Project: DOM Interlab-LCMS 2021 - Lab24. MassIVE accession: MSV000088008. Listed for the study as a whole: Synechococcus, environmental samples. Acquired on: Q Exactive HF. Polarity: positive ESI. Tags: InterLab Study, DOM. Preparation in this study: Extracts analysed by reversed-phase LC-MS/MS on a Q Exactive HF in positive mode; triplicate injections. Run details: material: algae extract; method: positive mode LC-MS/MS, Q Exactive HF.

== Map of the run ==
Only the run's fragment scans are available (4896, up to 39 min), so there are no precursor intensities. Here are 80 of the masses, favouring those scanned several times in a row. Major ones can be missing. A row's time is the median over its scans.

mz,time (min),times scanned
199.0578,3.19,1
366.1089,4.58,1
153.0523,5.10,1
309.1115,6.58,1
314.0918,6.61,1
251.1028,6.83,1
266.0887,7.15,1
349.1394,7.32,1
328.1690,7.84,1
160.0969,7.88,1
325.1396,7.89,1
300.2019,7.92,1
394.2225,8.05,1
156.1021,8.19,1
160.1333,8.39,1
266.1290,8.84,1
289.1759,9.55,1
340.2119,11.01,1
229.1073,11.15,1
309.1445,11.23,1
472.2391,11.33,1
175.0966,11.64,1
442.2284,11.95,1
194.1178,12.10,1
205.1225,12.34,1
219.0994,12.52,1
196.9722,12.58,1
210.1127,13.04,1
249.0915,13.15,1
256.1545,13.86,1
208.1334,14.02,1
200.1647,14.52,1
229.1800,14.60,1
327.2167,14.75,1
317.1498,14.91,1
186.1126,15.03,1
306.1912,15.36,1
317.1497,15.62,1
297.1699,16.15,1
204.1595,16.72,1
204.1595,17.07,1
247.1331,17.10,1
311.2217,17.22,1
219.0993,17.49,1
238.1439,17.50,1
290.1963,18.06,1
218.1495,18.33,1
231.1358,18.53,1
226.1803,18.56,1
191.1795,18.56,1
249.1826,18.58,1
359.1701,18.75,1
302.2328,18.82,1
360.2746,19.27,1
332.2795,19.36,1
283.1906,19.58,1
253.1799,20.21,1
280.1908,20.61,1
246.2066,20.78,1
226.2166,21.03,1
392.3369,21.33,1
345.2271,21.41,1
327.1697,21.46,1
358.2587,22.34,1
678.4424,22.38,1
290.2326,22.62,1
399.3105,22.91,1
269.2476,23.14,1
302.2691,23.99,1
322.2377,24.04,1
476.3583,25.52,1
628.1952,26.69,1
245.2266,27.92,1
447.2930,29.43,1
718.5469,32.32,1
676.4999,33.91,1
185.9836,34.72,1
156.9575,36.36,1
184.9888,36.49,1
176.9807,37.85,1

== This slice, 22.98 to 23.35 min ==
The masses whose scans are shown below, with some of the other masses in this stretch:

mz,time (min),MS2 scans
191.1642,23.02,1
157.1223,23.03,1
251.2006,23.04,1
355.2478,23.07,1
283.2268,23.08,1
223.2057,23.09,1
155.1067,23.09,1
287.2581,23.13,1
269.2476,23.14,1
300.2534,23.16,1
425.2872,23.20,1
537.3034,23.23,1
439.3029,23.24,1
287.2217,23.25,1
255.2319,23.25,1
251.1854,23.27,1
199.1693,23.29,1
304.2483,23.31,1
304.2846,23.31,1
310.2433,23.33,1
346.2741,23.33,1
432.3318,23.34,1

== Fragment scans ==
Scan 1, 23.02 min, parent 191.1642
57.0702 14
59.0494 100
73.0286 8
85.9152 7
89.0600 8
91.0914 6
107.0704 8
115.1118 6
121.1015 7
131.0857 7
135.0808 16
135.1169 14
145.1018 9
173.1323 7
C10H23O3+; most likely C10H22O3 as [M+H]+. No structure assigned. Class: Organooxygen compounds.
Assigned peaks: 115.1118 C7H15O+ (C3H8O2 lost); 107.0704 C4H11O3+ (C6H12 lost); 89.0600 C4H9O2+ (C6H14O lost); 73.0286 C3H5O2+; 59.0494 C3H7O+ (C7H16O2 lost); 57.0702 C4H9+ (C6H14O3 lost)

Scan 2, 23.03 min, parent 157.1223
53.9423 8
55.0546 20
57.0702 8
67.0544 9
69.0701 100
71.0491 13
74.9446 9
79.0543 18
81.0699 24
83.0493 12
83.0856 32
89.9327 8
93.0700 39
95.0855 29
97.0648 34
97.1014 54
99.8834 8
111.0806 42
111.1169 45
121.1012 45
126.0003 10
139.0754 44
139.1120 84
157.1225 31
C9H17O2+; most likely C9H16O2 as [M+H]+. No structure assigned. Class: Lactones.
Assigned peaks: 157.1225 precursor; 139.1120 C9H15O+ (H2O lost); 111.1169 C8H15+ (CH2O2 lost); 111.0806 C7H11O+ (C2H6O lost); 97.1014 C7H13+ (C2H4O2 lost); 97.0648 C6H9O+ (C3H8O lost); 95.0855 C7H11+ (C2H6O2 lost); 93.0700 C7H9+; 83.0856 C6H11+ (C3H6O2 lost); 83.0493 C5H7O+ (C4H10O lost); 81.0699 C6H9+ (C3H8O2 lost); 79.0543 C6H7+; 71.0491 C4H7O+ (C5H10O lost); 69.0701 C5H9+ (C4H8O2 lost); 67.0544 C5H7+ (C4H10O2 lost); 57.0702 C4H9+ (C5H8O2 lost); 55.0546 C4H7+ (C5H10O2 lost)
Possible structures for C9H16O2 [M+H]+ (probability): Hept-trans-2-en-1-yl acetate, CCCCC=CCOC(C)=O: 3%; hex-2-en-1-yl propanoate, CCCC=CCOC(=O)CC: 3%; Delta-nonalactone, CCCCC1CCCC(=O)O1: 3%; Allyl hexanoate, C=CCOC(=O)CCCCC: 3%; something else: 88%

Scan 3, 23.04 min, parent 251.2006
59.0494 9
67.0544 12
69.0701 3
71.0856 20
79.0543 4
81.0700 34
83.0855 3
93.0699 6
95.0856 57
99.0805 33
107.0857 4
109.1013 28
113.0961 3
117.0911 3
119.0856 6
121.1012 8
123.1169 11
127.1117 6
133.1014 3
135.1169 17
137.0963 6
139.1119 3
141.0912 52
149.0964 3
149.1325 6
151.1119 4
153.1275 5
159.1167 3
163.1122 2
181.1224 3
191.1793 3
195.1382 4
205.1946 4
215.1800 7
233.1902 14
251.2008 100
Ion formula C16H27O2+; adduct and structure open.
Assigned peaks: 251.2008 precursor; 233.1902 C16H25O+ (H2O lost); 215.1800 C16H23+ (2 H2O lost); 205.1946 C15H25+ (CH2O2 lost); 195.1382 C12H19O2+ (C4H8 lost); 191.1793 C14H23+ (C2H4O2 lost); 181.1224 C11H17O2+ (C5H10 lost); 163.1122 C11H15O+ (C5H12O lost); 153.1275 C10H17O+ (C6H10O lost); 151.1119 C10H15O+ (C6H12O lost); 149.1325 C11H17+ (C5H10O2 lost); 149.0964 C10H13O+ (C6H14O lost); 141.0912 C8H13O2+ (C8H14 lost); 139.1119 C9H15O+ (C7H12O lost); 137.0963 C9H13O+ (C7H14O lost); 135.1169 C10H15+ (C6H12O2 lost); 133.1014 C10H13+ (C6H14O2 lost); 127.1117 C8H15O+ (C8H12O lost); 123.1169 C9H15+ (C7H12O2 lost); 119.0856 C9H11+ (C7H16O2 lost); 117.0911 C6H13O2+ (C10H14 lost); 113.0961 C7H13O+ (C9H14O lost); 109.1013 C8H13+ (C8H14O2 lost); 107.0857 C8H11+ (C8H16O2 lost); 99.0805 C6H11O+ (C10H16O lost); 95.0856 C7H11+ (C9H16O2 lost); 93.0699 C7H9+ (C9H18O2 lost); 83.0855 C6H11+ (C10H16O2 lost); 81.0700 C6H9+ (C10H18O2 lost); 79.0543 C6H7+ (C10H20O2 lost); 71.0856 C5H11+ (C11H16O2 lost); 69.0701 C5H9+ (C11H18O2 lost); 67.0544 C5H7+ (C11H20O2 lost); 59.0494 C3H7O+ (C13H20O lost)

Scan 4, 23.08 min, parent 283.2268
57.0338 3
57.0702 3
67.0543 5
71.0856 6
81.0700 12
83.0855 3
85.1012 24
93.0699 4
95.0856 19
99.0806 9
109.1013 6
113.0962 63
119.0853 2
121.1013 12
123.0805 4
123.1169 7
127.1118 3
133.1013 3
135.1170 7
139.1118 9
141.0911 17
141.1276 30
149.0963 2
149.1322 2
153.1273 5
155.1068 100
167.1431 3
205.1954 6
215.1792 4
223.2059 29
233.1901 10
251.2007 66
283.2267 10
Ion formula C17H31O3+; adduct and structure open.
Assigned peaks: 283.2267 precursor; 251.2007 C16H27O2+ (CH4O lost); 233.1901 C16H25O+; 223.2059 C15H27O+ (C2H4O2 lost); 215.1792 C16H23+; 205.1954 C15H25+ (C2H6O3 lost); 155.1068 C9H15O2+ (C8H16O lost); 153.1273 C10H17O+ (C7H14O2 lost); 141.1276 C9H17O+ (C8H14O2 lost); 141.0911 C8H13O2+ (C9H18O lost); 139.1118 C9H15O+ (C8H16O2 lost); 135.1170 C10H15+ (C7H16O3 lost); 123.1169 C9H15+ (C8H16O3 lost); 113.0962 C7H13O+ (C10H18O2 lost); 109.1013 C8H13+ (C9H18O3 lost); 99.0806 C6H11O+ (C11H20O2 lost); 95.0856 C7H11+ (C10H20O3 lost); 85.1012 C6H13+ (C11H18O3 lost); 81.0700 C6H9+; 71.0856 C5H11+; 67.0543 C5H7+

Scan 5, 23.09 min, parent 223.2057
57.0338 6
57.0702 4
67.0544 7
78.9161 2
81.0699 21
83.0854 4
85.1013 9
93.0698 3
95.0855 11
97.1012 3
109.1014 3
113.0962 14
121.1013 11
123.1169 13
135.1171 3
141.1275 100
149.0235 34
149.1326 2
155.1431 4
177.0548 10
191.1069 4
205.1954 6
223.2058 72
Ion formula C15H27O+; adduct and structure open.
Assigned peaks: 223.2058 precursor; 205.1954 C15H25+ (H2O lost); 141.1275 C9H17O+ (C6H10 lost); 123.1169 C9H15+ (C6H12O lost); 113.0962 C7H13O+ (C8H14 lost); 95.0855 C7H11+ (C8H16O lost); 85.1013 C6H13+ (C9H14O lost); 81.0699 C6H9+ (C9H18O lost); 67.0544 C5H7+ (C10H20O lost); 57.0338 C3H5O+ (C12H22 lost)

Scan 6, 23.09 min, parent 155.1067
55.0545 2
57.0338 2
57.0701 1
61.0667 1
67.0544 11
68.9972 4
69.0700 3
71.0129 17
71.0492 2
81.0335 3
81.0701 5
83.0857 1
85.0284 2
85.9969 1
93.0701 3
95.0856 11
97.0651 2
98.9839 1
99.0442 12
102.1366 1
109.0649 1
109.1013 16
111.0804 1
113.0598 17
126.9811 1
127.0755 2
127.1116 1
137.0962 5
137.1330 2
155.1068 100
Ion formula C9H15O2+; adduct and structure open.
Assigned peaks: 155.1068 precursor; 137.0962 C9H13O+ (H2O lost); 127.1116 C8H15O+ (CO lost); 127.0755 C7H11O2+ (C2H4 lost); 113.0598 C6H9O2+ (C3H6 lost); 111.0804 C7H11O+ (C2H4O lost); 109.1013 C8H13+ (CH2O2 lost); 109.0649 C7H9O+ (C2H6O lost); 99.0442 C5H7O2+ (C4H8 lost); 97.0651 C6H9O+ (C3H6O lost); 95.0856 C7H11+ (C2H4O2 lost); 93.0701 C7H9+ (C2H6O2 lost); 85.0284 C4H5O2+ (C5H10 lost); 83.0857 C6H11+ (C3H4O2 lost); 81.0701 C6H9+ (C3H6O2 lost); 81.0335 C5H5O+ (C4H10O lost); 71.0492 C4H7O+ (C5H8O lost); 71.0129 C3H3O2+ (C6H12 lost); 69.0700 C5H9+ (C4H6O2 lost); 68.9972 C3HO2+ (C6H14 lost); 67.0544 C5H7+ (C4H8O2 lost); 57.0701 C4H9+ (C5H6O2 lost); 57.0338 C3H5O+ (C6H10O lost); 55.0545 C4H7+ (C5H8O2 lost)

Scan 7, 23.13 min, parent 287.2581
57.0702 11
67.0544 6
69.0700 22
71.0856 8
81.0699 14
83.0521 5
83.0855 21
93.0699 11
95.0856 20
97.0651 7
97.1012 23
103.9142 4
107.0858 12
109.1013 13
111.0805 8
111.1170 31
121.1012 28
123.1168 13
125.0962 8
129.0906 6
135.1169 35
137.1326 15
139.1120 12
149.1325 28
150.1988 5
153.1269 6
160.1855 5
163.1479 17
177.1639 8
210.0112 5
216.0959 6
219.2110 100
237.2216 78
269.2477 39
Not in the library, but it fragments like Methyl 12-hydroxyoctadecanoate (CCCCCCC(O)CCCCCCCCCCC(=O)OC) offset by -28.0313 = -C2H4. Ion C17H35O3+, neutral C17H34O3. Most simply C2H4 fewer (chain two carbons shorter), position undetermined. The formula is firmer than the structure.
Assigned peaks: 269.2477 C17H33O2+ (H2O lost); 237.2216 C16H29O+; 219.2110 C16H27+; 153.1269 C10H17O+; 149.1325 C11H17+; 139.1120 C9H15O+; 137.1326 C10H17+; 135.1169 C10H15+; 129.0906 C7H13O2+ (C10H22O lost); 125.0962 C8H13O+; 123.1168 C9H15+; 111.1170 C8H15+ (C9H20O3 lost); 111.0805 C7H11O+; 109.1013 C8H13+; 107.0858 C8H11+; 97.1012 C7H13+ (C10H22O3 lost); 97.0651 C6H9O+; 95.0856 C7H11+; 93.0699 C7H9+; 83.0855 C6H11+; 81.0699 C6H9+; 71.0856 C5H11+; 69.0700 C5H9+; 67.0544 C5H7+; 57.0702 C4H9+

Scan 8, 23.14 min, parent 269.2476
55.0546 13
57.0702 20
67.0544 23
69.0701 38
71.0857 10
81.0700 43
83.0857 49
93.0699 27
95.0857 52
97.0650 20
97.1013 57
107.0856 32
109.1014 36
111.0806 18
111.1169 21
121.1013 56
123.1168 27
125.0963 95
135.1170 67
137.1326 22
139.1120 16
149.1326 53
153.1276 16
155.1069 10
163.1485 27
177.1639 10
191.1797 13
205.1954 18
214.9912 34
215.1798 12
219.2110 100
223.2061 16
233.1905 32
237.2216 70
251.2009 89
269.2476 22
Ion formula C17H33O2+; adduct and structure open.
Assigned peaks: 269.2476 precursor; 237.2216 C16H29O+ (CH4O lost); 223.2061 C15H27O+ (C2H6O lost); 219.2110 C16H27+; 205.1954 C15H25+; 191.1797 C14H23+; 155.1069 C9H15O2+ (C8H18 lost); 153.1276 C10H17O+ (C7H16O lost); 139.1120 C9H15O+ (C8H18O lost); 137.1326 C10H17+ (C7H16O2 lost); 135.1170 C10H15+; 125.0963 C8H13O+ (C9H20O lost); 123.1168 C9H15+ (C8H18O2 lost); 111.1169 C8H15+ (C9H18O2 lost); 111.0806 C7H11O+ (C10H22O lost); 109.1014 C8H13+ (C9H20O2 lost); 107.0856 C8H11+; 97.1013 C7H13+ (C10H20O2 lost); 97.0650 C6H9O+ (C11H24O lost); 95.0857 C7H11+ (C10H22O2 lost); 93.0699 C7H9+; 83.0857 C6H11+ (C11H22O2 lost); 81.0700 C6H9+ (C11H24O2 lost); 71.0857 C5H11+ (C12H22O2 lost); 69.0701 C5H9+; 67.0544 C5H7+; 57.0702 C4H9+; 55.0546 C4H7+

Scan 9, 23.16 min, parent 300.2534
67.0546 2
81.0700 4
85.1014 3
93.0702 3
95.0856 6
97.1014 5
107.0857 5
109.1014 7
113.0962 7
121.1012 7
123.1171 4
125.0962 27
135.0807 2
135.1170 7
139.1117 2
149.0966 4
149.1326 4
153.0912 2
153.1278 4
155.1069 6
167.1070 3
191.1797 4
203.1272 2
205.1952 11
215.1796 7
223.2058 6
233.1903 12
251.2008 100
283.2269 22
Ion formula C17H34NO3+; adduct and structure open.
Assigned peaks: 283.2269 C17H31O3+ (NH3 lost); 251.2008 C16H27O2+; 233.1903 C16H25O+; 223.2058 C15H27O+ (C2H7NO2 lost); 215.1796 C16H23+; 205.1952 C15H25+; 155.1069 C9H15O2+ (C8H19NO lost); 135.1170 C10H15+; 125.0962 C8H13O+ (C9H21NO2 lost); 113.0962 C7H13O+ (C10H21NO2 lost); 109.1014 C8H13+ (C9H21NO3 lost); 107.0857 C8H11+; 97.1014 C7H13+; 95.0856 C7H11+

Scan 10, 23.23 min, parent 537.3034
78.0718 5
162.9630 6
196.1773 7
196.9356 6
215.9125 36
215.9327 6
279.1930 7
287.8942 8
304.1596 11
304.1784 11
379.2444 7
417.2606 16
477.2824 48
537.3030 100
Best ion formula, uncertain: C27H46NaO9+.

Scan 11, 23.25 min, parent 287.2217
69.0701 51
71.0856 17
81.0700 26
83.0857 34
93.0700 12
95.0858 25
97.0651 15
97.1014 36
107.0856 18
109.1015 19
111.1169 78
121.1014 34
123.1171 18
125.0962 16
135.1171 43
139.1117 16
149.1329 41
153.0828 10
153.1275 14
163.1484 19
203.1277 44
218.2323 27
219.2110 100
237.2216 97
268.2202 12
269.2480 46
Best ion formula, uncertain: C16H31O4+. Class: Fatty Acyls.
Assigned peaks: 203.1277 C10H19O4+ (C6H12 lost); 153.1275 C10H17O+ (C6H14O3 lost); 149.1329 C11H17+; 139.1117 C9H15O+ (C7H16O3 lost); 135.1171 C10H15+; 125.0962 C8H13O+ (C8H18O3 lost); 123.1171 C9H15+ (C7H16O4 lost); 111.1169 C8H15+ (C8H16O4 lost); 109.1015 C8H13+ (C8H18O4 lost); 107.0856 C8H11+; 97.1014 C7H13+ (C9H18O4 lost); 97.0651 C6H9O+ (C10H22O3 lost); 95.0858 C7H11+ (C9H20O4 lost); 93.0700 C7H9+; 83.0857 C6H11+; 81.0700 C6H9+; 71.0856 C5H11+; 69.0701 C5H9+

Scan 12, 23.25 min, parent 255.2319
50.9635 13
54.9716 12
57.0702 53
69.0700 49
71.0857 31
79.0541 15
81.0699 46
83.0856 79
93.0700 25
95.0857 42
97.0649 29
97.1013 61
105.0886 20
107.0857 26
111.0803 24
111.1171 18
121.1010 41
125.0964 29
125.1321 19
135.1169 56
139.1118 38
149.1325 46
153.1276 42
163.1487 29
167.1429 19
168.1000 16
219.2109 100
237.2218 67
Ion formula C16H31O2+; adduct and structure open.
Assigned peaks: 237.2218 C16H29O+ (H2O lost); 219.2109 C16H27+ (2 H2O lost); 167.1429 C11H19O+ (C5H12O lost); 153.1276 C10H17O+ (C6H14O lost); 139.1118 C9H15O+ (C7H16O lost); 135.1169 C10H15+; 125.1321 C9H17+ (C7H14O2 lost); 125.0964 C8H13O+ (C8H18O lost); 111.1171 C8H15+ (C8H16O2 lost); 111.0803 C7H11O+ (C9H20O lost); 107.0857 C8H11+; 97.1013 C7H13+ (C9H18O2 lost); 97.0649 C6H9O+ (C10H22O lost); 95.0857 C7H11+ (C9H20O2 lost); 93.0700 C7H9+; 83.0856 C6H11+ (C10H20O2 lost); 81.0699 C6H9+ (C10H22O2 lost); 79.0541 C6H7+; 71.0857 C5H11+ (C11H20O2 lost); 69.0700 C5H9+ (C11H22O2 lost); 57.0702 C4H9+ (C12H22O2 lost)

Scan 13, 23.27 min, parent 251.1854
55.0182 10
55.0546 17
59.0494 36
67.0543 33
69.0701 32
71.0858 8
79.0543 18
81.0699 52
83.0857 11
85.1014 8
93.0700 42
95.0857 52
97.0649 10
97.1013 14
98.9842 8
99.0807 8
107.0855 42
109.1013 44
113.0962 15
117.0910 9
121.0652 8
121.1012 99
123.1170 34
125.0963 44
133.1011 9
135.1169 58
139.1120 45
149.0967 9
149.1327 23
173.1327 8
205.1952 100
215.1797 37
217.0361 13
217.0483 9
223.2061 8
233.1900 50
Best ion formula, uncertain: C12H27O5+.
Assigned peaks: 149.1327 C11H17+; 149.0967 C10H13O+; 139.1120 C9H15O+; 135.1169 C10H15+; 133.1011 C10H13+; 125.0963 C8H13O+; 123.1170 C9H15+; 121.0652 C8H9O+; 117.0910 C6H13O2+ (C6H14O3 lost); 113.0962 C7H13O+; 109.1013 C8H13+; 107.0855 C8H11+; 99.0807 C6H11O+; 97.1013 C7H13+; 97.0649 C6H9O+; 95.0857 C7H11+; 93.0700 C7H9+; 85.1014 C6H13+ (C6H14O5 lost); 83.0857 C6H11+; 81.0699 C6H9+; 79.0543 C6H7+; 71.0858 C5H11+ (C7H16O5 lost); 69.0701 C5H9+; 67.0543 C5H7+; 59.0494 C3H7O+ (C9H20O4 lost); 55.0546 C4H7+; 55.0182 C3H3O+

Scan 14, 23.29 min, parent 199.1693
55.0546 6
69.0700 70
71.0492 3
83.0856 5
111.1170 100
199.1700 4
Ion formula C12H23O2+; adduct and structure open.
Assigned peaks: 199.1700 precursor; 111.1170 C8H15+ (C4H8O2 lost); 83.0856 C6H11+ (C6H12O2 lost); 69.0700 C5H9+ (C7H14O2 lost); 55.0546 C4H7+ (C8H16O2 lost)

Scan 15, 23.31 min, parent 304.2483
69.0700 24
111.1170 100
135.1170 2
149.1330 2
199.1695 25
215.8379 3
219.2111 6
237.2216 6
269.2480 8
Ion formula C16H34NO4+; adduct and structure open.
Assigned peaks: 199.1695 C12H23O2+ (C4H11NO2 lost); 111.1170 C8H15+ (C8H19NO4 lost); 69.0700 C5H9+

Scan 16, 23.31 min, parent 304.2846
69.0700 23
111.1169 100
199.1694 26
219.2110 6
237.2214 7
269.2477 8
C17H38NO3+; most likely C17H34O3 as [M+NH4]+. No structure assigned.
Assigned peaks: 269.2477 C17H33O2+ (H2O + NH3 lost); 237.2214 C16H29O+; 219.2110 C16H27+; 111.1169 C8H15+; 69.0700 C5H9+

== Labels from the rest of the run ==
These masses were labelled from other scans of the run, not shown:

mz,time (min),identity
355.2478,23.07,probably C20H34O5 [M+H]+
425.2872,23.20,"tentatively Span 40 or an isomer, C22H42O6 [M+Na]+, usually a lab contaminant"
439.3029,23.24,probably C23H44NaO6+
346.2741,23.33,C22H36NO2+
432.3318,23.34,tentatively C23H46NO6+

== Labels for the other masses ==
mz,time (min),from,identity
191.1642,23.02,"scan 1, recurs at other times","probably C10H22O3 [M+H]+ (perhaps background, or a peak's tail)"
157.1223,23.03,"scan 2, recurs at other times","probably C9H16O2 [M+H]+ (perhaps background, or a peak's tail)"
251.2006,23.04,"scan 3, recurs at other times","C16H27O2+ (perhaps background, or a peak's tail)"
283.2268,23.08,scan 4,C17H31O3+
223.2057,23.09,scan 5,C15H27O+
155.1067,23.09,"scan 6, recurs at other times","C9H15O2+ (perhaps background, or a peak's tail)"
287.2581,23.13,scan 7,C17H35O3+
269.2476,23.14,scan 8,C17H33O2+
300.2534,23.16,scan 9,C17H34NO3+
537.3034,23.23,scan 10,tentatively C27H46NaO9+
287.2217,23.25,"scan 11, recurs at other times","tentatively C16H31O4+ (perhaps background, or a peak's tail)"
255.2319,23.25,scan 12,C16H31O2+
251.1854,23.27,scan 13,tentatively C12H27O5+
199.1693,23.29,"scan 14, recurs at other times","C12H23O2+ (perhaps background, or a peak's tail)"
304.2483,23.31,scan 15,C16H34NO4+
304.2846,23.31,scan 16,probably C17H34O3 [M+NH4]+
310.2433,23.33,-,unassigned